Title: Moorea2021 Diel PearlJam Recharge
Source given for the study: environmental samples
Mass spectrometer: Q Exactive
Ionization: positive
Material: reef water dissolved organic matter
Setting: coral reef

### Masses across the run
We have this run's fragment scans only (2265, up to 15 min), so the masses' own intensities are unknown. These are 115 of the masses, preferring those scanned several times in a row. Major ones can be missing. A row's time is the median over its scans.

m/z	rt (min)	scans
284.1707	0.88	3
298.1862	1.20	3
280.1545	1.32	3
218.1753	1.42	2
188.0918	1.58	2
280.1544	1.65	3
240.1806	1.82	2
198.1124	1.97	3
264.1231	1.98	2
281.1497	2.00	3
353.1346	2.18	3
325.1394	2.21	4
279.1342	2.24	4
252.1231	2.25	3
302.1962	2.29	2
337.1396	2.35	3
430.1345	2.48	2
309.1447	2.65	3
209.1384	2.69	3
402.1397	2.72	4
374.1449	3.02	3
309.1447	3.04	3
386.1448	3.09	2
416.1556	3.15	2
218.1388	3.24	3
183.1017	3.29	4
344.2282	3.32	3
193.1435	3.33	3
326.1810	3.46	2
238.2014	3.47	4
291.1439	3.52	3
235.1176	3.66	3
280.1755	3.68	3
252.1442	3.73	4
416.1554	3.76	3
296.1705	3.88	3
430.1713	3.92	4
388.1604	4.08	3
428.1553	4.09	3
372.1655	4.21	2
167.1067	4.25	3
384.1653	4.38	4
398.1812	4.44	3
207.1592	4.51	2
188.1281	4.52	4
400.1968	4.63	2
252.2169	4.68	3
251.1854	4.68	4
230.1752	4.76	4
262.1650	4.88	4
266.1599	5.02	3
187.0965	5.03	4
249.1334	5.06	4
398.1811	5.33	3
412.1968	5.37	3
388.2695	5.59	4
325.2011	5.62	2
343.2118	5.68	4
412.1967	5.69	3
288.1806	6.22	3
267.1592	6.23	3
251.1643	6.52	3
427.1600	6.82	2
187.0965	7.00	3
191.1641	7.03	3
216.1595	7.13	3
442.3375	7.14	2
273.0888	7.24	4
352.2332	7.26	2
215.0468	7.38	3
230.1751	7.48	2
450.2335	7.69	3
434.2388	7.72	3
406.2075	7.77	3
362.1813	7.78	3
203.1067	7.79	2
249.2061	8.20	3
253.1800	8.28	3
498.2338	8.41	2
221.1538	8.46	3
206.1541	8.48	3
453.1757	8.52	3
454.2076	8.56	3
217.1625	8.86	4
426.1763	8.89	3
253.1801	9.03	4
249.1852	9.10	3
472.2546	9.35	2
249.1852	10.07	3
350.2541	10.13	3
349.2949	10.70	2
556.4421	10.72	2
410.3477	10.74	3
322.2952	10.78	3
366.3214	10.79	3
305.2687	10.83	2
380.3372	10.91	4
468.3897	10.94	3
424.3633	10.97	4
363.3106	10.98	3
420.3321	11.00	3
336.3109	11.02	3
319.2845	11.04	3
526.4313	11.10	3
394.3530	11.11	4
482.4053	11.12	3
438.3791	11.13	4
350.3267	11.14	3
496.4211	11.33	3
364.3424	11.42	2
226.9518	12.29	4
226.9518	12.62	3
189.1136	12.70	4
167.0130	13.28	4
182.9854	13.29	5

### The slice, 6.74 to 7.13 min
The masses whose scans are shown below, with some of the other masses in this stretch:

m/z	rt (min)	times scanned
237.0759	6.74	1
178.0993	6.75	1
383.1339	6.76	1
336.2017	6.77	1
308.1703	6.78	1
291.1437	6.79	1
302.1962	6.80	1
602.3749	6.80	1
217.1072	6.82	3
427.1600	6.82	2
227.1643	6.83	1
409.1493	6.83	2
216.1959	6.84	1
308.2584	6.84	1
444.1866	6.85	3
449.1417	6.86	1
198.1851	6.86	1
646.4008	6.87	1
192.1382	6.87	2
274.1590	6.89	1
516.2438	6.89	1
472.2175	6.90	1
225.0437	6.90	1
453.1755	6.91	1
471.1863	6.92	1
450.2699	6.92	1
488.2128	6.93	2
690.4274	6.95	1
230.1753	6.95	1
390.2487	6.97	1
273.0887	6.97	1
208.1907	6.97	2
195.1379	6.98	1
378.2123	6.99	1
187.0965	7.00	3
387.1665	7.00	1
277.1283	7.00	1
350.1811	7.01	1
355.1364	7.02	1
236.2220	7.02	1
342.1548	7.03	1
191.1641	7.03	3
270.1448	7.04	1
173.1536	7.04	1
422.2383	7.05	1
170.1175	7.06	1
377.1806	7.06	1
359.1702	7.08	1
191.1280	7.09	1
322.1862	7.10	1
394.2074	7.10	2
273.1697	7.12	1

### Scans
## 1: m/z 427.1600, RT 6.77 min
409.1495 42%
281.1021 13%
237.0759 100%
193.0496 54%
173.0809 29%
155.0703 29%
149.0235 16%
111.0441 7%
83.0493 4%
The ion is C20H27O10+. (p = 0.96).
Assigned peaks: 409.1495: C20H25O9+ | 281.1021: C14H17O6+ | 237.0759: C12H13O5+ | 193.0496: C10H9O4+ | 173.0809: C8H13O4+ | 155.0703: C8H11O3+ | 149.0235: C8H5O3+ | 111.0441: C6H7O2+

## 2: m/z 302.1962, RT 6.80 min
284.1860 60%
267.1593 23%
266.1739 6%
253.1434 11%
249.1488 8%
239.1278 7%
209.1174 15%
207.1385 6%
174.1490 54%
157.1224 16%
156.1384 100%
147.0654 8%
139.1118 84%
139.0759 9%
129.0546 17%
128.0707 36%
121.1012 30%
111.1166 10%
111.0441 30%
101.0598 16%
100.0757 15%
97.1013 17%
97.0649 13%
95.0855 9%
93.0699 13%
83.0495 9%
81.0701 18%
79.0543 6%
The ion is C15H28NO5+. (p = 1.00).
Assigned peaks: 284.1860: C15H26NO4+ | 267.1593: C15H23O4+ | 253.1434: C14H21O4+ | 249.1488: C15H21O3+ | 239.1278: C13H19O4+ | 209.1174: C12H17O3+ | 207.1385: C13H19O2+ | 174.1490: C9H20NO2+ | 157.1224: C9H17O2+ | 156.1384: C9H18NO+ | 147.0654: C6H11O4+ | 139.1118: C9H15O+ | 139.0759: C8H11O2+ | 129.0546: C6H9O3+ | 128.0707: C6H10NO2+ | 121.1012: C9H13+ | 111.1166: C8H15+ | 111.0441: C6H7O2+ | 101.0598: C5H9O2+ | 100.0757: C5H10NO+ | 97.1013: C7H13+ | 97.0649: C6H9O+ | 95.0855: C7H11+ | 93.0699: C7H9+ | 83.0495: C5H7O+ | 81.0701: C6H9+ | 79.0543: C6H7+

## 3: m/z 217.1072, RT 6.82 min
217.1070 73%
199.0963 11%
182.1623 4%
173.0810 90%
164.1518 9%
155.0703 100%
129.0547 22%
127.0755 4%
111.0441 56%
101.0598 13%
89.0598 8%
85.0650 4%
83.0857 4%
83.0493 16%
The ion is C10H17O5+. May be an in-source fragment. (p = 0.99).
Assigned peaks: 217.1070: C10H17O5+ precursor | 199.0963: C10H15O4+ | 173.0810: C8H13O4+ | 155.0703: C8H11O3+ | 129.0547: C6H9O3+ | 127.0755: C7H11O2+ | 111.0441: C6H7O2+ | 101.0598: C5H9O2+ | 89.0598: C4H9O2+ | 83.0857: C6H11+ | 83.0493: C5H7O+

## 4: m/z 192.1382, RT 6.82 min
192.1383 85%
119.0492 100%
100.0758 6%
The ion is C12H18NO+. (p = 1.00).
Assigned peaks: 192.1383: C12H18NO+ precursor | 119.0492: C8H7O+ | 100.0758: C5H10NO+

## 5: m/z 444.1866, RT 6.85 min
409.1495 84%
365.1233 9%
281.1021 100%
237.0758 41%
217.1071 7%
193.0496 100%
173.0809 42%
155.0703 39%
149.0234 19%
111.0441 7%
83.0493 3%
Ion C20H30NO10+, likely [M+NH4]+ of C20H26O10; structure open. (p = 0.93).
Assigned peaks: 409.1495: C20H25O9+ | 365.1233: C18H21O8+ | 281.1021: C14H17O6+ | 237.0758: C12H13O5+ | 217.1071: C10H17O5+ | 193.0496: C10H9O4+ | 173.0809: C8H13O4+ | 155.0703: C8H11O3+ | 149.0234: C8H5O3+ | 111.0441: C6H7O2+

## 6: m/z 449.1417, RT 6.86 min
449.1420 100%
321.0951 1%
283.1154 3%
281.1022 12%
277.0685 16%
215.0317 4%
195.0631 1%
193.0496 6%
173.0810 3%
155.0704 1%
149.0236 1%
Ion C20H26NaO10+, likely [M+Na]+ of C20H26O10; structure open. (p = 0.99). Class: Carboxylic acids and derivatives.
Assigned peaks: 449.1420: C20H26NaO10+ precursor | 321.0951: C14H18NaO7+ | 283.1154: C12H20NaO6+ | 281.1022: C14H17O6+ | 277.0685: C12H14NaO6+ | 215.0317: C10H8NaO4+ | 195.0631: C8H12NaO4+ | 193.0496: C10H9O4+ | 173.0810: C8H13O4+ | 155.0704: C8H11O3+ | 149.0236: C8H5O3+

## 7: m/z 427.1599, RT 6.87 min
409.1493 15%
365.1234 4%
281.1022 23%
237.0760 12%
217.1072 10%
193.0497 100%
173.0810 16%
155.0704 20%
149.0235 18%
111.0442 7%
Comes out with scan 6, and together they fit one molecule, C20H26O10, as [M+Na]+ there and [M+H]+ here. So this ion is probably C20H27O10+.
Assigned peaks: 409.1493: C20H25O9+ | 281.1022: C14H17O6+ | 237.0760: C12H13O5+ | 217.1072: C10H17O5+ | 193.0497: C10H9O4+ | 173.0810: C8H13O4+ | 155.0704: C8H11O3+ | 149.0235: C8H5O3+ | 111.0442: C6H7O2+

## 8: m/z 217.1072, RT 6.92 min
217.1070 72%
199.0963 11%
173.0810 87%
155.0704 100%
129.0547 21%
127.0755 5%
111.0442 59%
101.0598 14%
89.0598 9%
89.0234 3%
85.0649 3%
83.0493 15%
The ion is C10H17O5+. May be an in-source fragment. (p = 0.99).
Assigned peaks: 217.1070: C10H17O5+ precursor | 199.0963: C10H15O4+ | 173.0810: C8H13O4+ | 155.0704: C8H11O3+ | 129.0547: C6H9O3+ | 127.0755: C7H11O2+ | 111.0442: C6H7O2+ | 101.0598: C5H9O2+ | 89.0598: C4H9O2+ | 83.0493: C5H7O+

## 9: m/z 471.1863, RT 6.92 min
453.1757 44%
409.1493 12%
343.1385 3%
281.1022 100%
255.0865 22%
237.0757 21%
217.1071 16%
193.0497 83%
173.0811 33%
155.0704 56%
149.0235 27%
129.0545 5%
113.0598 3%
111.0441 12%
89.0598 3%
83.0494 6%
Tentative composition C22H31O11+. (p = 0.55).
Assigned peaks: 453.1757: C22H29O10+ | 409.1493: C20H25O9+ | 281.1022: C14H17O6+ | 255.0865: C12H15O6+ | 237.0757: C12H13O5+ | 217.1071: C10H17O5+ | 193.0497: C10H9O4+ | 173.0811: C8H13O4+ | 155.0704: C8H11O3+ | 149.0235: C8H5O3+ | 129.0545: C6H9O3+ | 111.0441: C6H7O2+ | 83.0494: C5H7O+

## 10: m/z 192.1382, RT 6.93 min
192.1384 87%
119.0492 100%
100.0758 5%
The ion is C12H18NO+. (p = 1.00).
Assigned peaks: 192.1384: C12H18NO+ precursor | 119.0492: C8H7O+ | 100.0758: C5H10NO+

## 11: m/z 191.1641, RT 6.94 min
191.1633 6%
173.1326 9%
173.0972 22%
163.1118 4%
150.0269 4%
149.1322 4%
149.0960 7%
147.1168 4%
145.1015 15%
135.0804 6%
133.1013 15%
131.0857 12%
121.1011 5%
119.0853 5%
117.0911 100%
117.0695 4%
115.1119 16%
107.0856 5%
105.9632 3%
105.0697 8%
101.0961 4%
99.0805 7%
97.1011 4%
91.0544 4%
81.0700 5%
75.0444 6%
Ion C10H23O3+, likely [M+H]+ of C10H22O3; structure open. (p = 0.94).
Assigned peaks: 191.1633: C10H23O3+ precursor | 121.1011: C9H13+ | 117.0911: C6H13O2+ | 115.1119: C7H15O+ | 107.0856: C8H11+ | 99.0805: C6H11O+ | 97.1011: C7H13+ | 81.0700: C6H9+ | 75.0444: C3H7O2+

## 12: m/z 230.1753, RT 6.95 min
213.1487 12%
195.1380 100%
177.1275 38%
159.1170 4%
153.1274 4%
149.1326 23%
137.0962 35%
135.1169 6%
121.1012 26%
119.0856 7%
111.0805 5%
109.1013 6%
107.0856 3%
Ion C12H24NO3+, likely [M+NH4]+ of C12H20O3; structure open. (p = 0.97). Class: Lactones.
Assigned peaks: 213.1487: C12H21O3+ | 195.1380: C12H19O2+ | 177.1275: C12H17O+ | 159.1170: C12H15+ | 149.1326: C11H17+ | 137.0962: C9H13O+ | 135.1169: C10H15+ | 121.1012: C9H13+ | 119.0856: C9H11+ | 111.0805: C7H11O+ | 109.1013: C8H13+

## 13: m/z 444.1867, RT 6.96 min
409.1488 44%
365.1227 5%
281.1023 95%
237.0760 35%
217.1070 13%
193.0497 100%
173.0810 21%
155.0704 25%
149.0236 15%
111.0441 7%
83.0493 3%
Ion C20H30NO10+, likely [M+NH4]+ of C20H26O10; structure open. (p = 0.92).
Assigned peaks: 409.1488: C20H25O9+ | 365.1227: C18H21O8+ | 281.1023: C14H17O6+ | 237.0760: C12H13O5+ | 217.1070: C10H17O5+ | 193.0497: C10H9O4+ | 173.0810: C8H13O4+ | 155.0704: C8H11O3+ | 149.0236: C8H5O3+ | 111.0441: C6H7O2+

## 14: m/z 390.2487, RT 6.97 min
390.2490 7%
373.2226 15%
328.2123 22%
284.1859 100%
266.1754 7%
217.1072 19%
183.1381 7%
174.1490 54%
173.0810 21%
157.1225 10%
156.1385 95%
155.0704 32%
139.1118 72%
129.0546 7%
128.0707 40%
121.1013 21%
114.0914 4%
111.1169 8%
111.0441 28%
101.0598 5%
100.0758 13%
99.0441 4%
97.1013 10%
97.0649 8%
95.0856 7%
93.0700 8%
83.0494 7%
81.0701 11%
The ion is C19H36NO7+. (p = 0.99). Class: Fatty Acyls.
Assigned peaks: 390.2490: C19H36NO7+ precursor | 373.2226: C19H33O7+ | 328.2123: C17H30NO5+ | 284.1859: C15H26NO4+ | 217.1072: C10H17O5+ | 183.1381: C11H19O2+ | 174.1490: C9H20NO2+ | 173.0810: C8H13O4+ | 157.1225: C9H17O2+ | 156.1385: C9H18NO+ | 155.0704: C8H11O3+ | 139.1118: C9H15O+ | 129.0546: C6H9O3+ | 128.0707: C6H10NO2+ | 121.1013: C9H13+ | 114.0914: C6H12NO+ | 111.1169: C8H15+ | 111.0441: C6H7O2+ | 101.0598: C5H9O2+ | 100.0758: C5H10NO+ | 97.1013: C7H13+ | 97.0649: C6H9O+ | 95.0856: C7H11+ | 93.0700: C7H9+ | 83.0494: C5H7O+ | 81.0701: C6H9+

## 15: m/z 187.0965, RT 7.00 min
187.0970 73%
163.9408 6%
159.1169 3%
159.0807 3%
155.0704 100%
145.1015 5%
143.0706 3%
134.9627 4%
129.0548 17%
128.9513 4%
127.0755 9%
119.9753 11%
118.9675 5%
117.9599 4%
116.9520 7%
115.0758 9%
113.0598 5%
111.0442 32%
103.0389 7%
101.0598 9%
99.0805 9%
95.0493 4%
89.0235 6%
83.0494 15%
The ion is C9H15O4+. (p = 0.99).
Assigned peaks: 187.0970: C9H15O4+ precursor | 155.0704: C8H11O3+ | 129.0548: C6H9O3+ | 127.0755: C7H11O2+ | 115.0758: C6H11O2+ | 113.0598: C6H9O2+ | 111.0442: C6H7O2+ | 103.0389: C4H7O3+ | 101.0598: C5H9O2+ | 99.0805: C6H11O+ | 89.0235: C3H5O3+ | 83.0494: C5H7O+

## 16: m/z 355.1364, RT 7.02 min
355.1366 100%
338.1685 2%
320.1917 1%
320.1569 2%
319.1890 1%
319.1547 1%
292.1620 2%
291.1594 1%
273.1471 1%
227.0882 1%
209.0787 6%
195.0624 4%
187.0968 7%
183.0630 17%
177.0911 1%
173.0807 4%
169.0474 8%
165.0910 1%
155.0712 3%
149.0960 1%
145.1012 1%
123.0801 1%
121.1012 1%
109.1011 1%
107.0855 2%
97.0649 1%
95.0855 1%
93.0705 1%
Ion C15H24NaO8+, likely [M+Na]+ of C15H24O8; structure open. (p = 0.95).
Assigned peaks: 355.1366: C15H24NaO8+ precursor | 209.0787: C9H14NaO4+ | 195.0624: C8H12NaO4+ | 187.0968: C9H15O4+ | 183.0630: C7H12NaO4+ | 177.0911: C11H13O2+ | 173.0807: C8H13O4+ | 169.0474: C6H10NaO4+ | 165.0910: C10H13O2+ | 155.0712: C8H11O3+ | 149.0960: C10H13O+ | 145.1012: C11H13+ | 123.0801: C8H11O+ | 121.1012: C9H13+ | 109.1011: C8H13+ | 107.0855: C8H11+ | 97.0649: C6H9O+ | 95.0855: C7H11+ | 93.0705: C7H9+

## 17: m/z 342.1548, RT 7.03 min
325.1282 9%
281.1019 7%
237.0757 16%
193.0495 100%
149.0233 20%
Ion C16H24NO7+, likely [M+NH4]+ of C16H20O7; structure open. (p = 0.99).
Assigned peaks: 325.1282: C16H21O7+ | 281.1019: C14H17O6+ | 237.0757: C12H13O5+ | 193.0495: C10H9O4+ | 149.0233: C8H5O3+
Structure candidates for C16H20O7 [M+NH4]+, most likely first: 27% O=C1OCCOCCOCCOCCOC(=O)c2cccc1c2 | 8% O=C1OCCOCCOCCOCCOC(=O)c2ccccc21 | 4% O=C1OCCOCCOCCOCCOC(=O)c2ccc1cc2 | 61% none of these

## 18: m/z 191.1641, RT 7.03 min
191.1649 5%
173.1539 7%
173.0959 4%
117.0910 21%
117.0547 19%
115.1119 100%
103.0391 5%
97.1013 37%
Tentative composition C10H23O3+. (p = 0.69).
Assigned peaks: 191.1649: C10H23O3+ precursor | 173.1539: C10H21O2+ | 117.0910: C6H13O2+ | 115.1119: C7H15O+ | 97.1013: C7H13+

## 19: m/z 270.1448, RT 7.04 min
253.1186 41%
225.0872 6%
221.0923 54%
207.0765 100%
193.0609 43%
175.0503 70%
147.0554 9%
Ion C12H20N3O4+, likely [M+NH4]+ of C12H16N2O4; structure open. (p = 0.99). Class: Benzene and substituted derivatives.
Assigned peaks: 253.1186: C12H17N2O4+ | 225.0872: C10H13N2O4+ | 221.0923: C11H13N2O3+ | 207.0765: C10H11N2O3+ | 193.0609: C9H9N2O3+ | 175.0503: C9H7N2O2+ | 147.0554: C8H7N2O+
Structure candidates for C12H16N2O4 [M+NH4]+, most likely first: 12% methyl N-[3-(ethoxycarbonylamino)-4-methylphenyl]carbamate, CCOC(=O)Nc1cc(NC(=O)OC)ccc1C | 88% none of these

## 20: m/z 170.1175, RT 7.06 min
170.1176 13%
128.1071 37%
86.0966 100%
The ion is C9H16NO2+. May be an in-source fragment. (p = 0.99).
Assigned peaks: 170.1176: C9H16NO2+ precursor | 128.1071: C7H14NO+ | 86.0966: C5H12N+

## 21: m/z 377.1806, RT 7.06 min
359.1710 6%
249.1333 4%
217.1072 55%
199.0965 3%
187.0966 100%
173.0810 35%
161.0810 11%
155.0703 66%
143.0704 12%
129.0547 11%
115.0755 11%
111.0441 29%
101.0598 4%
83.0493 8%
The ion is C17H29O9+. (p = 0.99). Class: Carboxylic acids and derivatives.
Assigned peaks: 359.1710: C17H27O8+ | 249.1333: C11H21O6+ | 217.1072: C10H17O5+ | 187.0966: C9H15O4+ | 173.0810: C8H13O4+ | 161.0810: C7H13O4+ | 155.0703: C8H11O3+ | 143.0704: C7H11O3+ | 129.0547: C6H9O3+ | 115.0755: C6H11O2+ | 111.0441: C6H7O2+ | 83.0493: C5H7O+

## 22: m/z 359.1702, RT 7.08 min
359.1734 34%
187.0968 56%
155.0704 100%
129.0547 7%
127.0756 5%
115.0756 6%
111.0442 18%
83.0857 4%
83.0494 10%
Tentative composition C17H27O8+. (p = 0.86).
Assigned peaks: 359.1734: C17H27O8+ precursor | 187.0968: C9H15O4+ | 155.0704: C8H11O3+ | 129.0547: C6H9O3+ | 127.0756: C7H11O2+ | 115.0756: C6H11O2+ | 111.0442: C6H7O2+ | 83.0494: C5H7O+

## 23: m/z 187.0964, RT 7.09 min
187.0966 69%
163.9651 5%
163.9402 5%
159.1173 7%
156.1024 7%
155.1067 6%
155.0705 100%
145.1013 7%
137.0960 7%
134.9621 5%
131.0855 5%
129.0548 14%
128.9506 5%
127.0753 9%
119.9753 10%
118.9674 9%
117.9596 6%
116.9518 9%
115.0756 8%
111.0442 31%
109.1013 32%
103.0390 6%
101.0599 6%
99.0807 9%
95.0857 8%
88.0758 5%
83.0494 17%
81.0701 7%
The ion is C9H15O4+. (p = 0.99).
Assigned peaks: 187.0966: C9H15O4+ precursor | 155.0705: C8H11O3+ | 129.0548: C6H9O3+ | 127.0753: C7H11O2+ | 115.0756: C6H11O2+ | 111.0442: C6H7O2+ | 109.1013: C8H13+ | 103.0390: C4H7O3+ | 101.0599: C5H9O2+ | 99.0807: C6H11O+ | 95.0857: C7H11+ | 83.0494: C5H7O+ | 81.0701: C6H9+

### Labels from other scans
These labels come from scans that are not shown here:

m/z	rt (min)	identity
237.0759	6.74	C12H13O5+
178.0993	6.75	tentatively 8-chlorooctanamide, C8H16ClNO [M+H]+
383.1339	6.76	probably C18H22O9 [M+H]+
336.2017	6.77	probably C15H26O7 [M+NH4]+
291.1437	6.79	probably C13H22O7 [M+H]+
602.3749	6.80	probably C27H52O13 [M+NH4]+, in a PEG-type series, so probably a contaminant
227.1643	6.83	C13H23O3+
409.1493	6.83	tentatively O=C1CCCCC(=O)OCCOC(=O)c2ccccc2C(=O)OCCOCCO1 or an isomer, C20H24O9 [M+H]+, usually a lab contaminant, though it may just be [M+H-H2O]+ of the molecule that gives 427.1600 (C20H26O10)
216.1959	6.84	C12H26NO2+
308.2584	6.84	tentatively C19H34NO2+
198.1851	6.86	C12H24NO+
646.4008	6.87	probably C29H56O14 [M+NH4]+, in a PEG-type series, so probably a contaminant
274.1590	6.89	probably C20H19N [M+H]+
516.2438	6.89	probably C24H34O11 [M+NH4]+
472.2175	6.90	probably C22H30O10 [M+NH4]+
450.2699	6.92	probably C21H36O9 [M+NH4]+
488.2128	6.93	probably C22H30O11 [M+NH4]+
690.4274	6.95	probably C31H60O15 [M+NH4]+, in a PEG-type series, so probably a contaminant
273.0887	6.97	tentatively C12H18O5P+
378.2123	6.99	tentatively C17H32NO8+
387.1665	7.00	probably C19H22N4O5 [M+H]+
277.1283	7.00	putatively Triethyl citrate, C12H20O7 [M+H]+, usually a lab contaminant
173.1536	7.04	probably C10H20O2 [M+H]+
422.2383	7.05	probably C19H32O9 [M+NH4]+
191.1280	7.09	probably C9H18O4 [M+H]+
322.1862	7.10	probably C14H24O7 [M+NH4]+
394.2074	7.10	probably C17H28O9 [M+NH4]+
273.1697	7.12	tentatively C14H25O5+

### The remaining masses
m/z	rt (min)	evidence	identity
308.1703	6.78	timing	probably [M+NH4]+ of the molecule that gives 291.1437 (C13H22O7)
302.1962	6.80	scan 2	C15H28NO5+
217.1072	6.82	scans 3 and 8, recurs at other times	C10H17O5+ (perhaps background, or a peak's tail)
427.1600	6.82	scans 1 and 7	probably C20H26O10 [M+H]+
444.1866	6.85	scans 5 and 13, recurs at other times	probably C20H26O10 [M+NH4]+ (perhaps background, or a peak's tail)
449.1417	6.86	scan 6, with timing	probably [M+Na]+ of the molecule that gives 427.1600 (C20H26O10)
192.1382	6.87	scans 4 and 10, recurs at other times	C12H18NO+ (perhaps background, or a peak's tail)
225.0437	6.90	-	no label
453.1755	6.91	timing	probably [M+H-H2O]+ of the molecule that gives 488.2128 (C22H30O11)
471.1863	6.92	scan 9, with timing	probably [M+H]+ of the molecule that gives 488.2128 (C22H30O11)
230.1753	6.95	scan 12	probably C12H20O3 [M+NH4]+
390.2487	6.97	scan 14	C19H36NO7+
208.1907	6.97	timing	probably [M+NH4]+ of the molecule that gives 191.1641 (C10H22O3)
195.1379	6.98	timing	probably [M+H-H2O]+ of the molecule that gives 230.1753 (C12H20O3)
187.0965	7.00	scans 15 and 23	C9H15O4+
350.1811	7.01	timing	probably [M+NH4]+ of the molecule that gives 355.1364 (C15H24O8)
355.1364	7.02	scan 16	probably C15H24O8 [M+Na]+
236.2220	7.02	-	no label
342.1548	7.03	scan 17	probably C16H20O7 [M+NH4]+
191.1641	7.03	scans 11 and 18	probably C10H22O3 [M+H]+
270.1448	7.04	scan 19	probably C12H16N2O4 [M+NH4]+
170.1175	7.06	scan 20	C9H16NO2+
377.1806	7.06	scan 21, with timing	probably [M+H]+ of the molecule that gives 394.2074 (C17H28O9)
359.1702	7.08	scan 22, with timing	probably [M+H-H2O]+ of the molecule that gives 394.2074 (C17H28O9)

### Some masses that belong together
- At 6.79 min, 2 masses probably come from one molecule, C13H22O7: 291.1437 [M+H]+ and 308.1703 [M+NH4]+.
- At 6.82 min, 2 masses probably come from one molecule, C20H26O10: 427.1600 [M+H]+ and 449.1417 [M+Na]+.
- At 6.93 min, 3 masses probably come from one molecule, C22H30O11: 488.2128 [M+NH4]+, 471.1863 [M+H]+ and 453.1755 [M+H-H2O]+.
- At 6.95 min, 2 masses probably come from one molecule, C12H20O3: 230.1753 [M+NH4]+ and 195.1379 [M+H-H2O]+.
- At 7.02 min, 2 masses probably come from one molecule, C15H24O8: 355.1364 [M+Na]+ and 350.1811 [M+NH4]+.
- At 7.03 min, 2 masses probably come from one molecule, C10H22O3: 191.1641 [M+H]+ and 208.1907 [M+NH4]+.
- At 7.10 min, 3 masses probably come from one molecule, C17H28O9: 394.2074 [M+NH4]+, 377.1806 [M+H]+ and 359.1702 [M+H-H2O]+.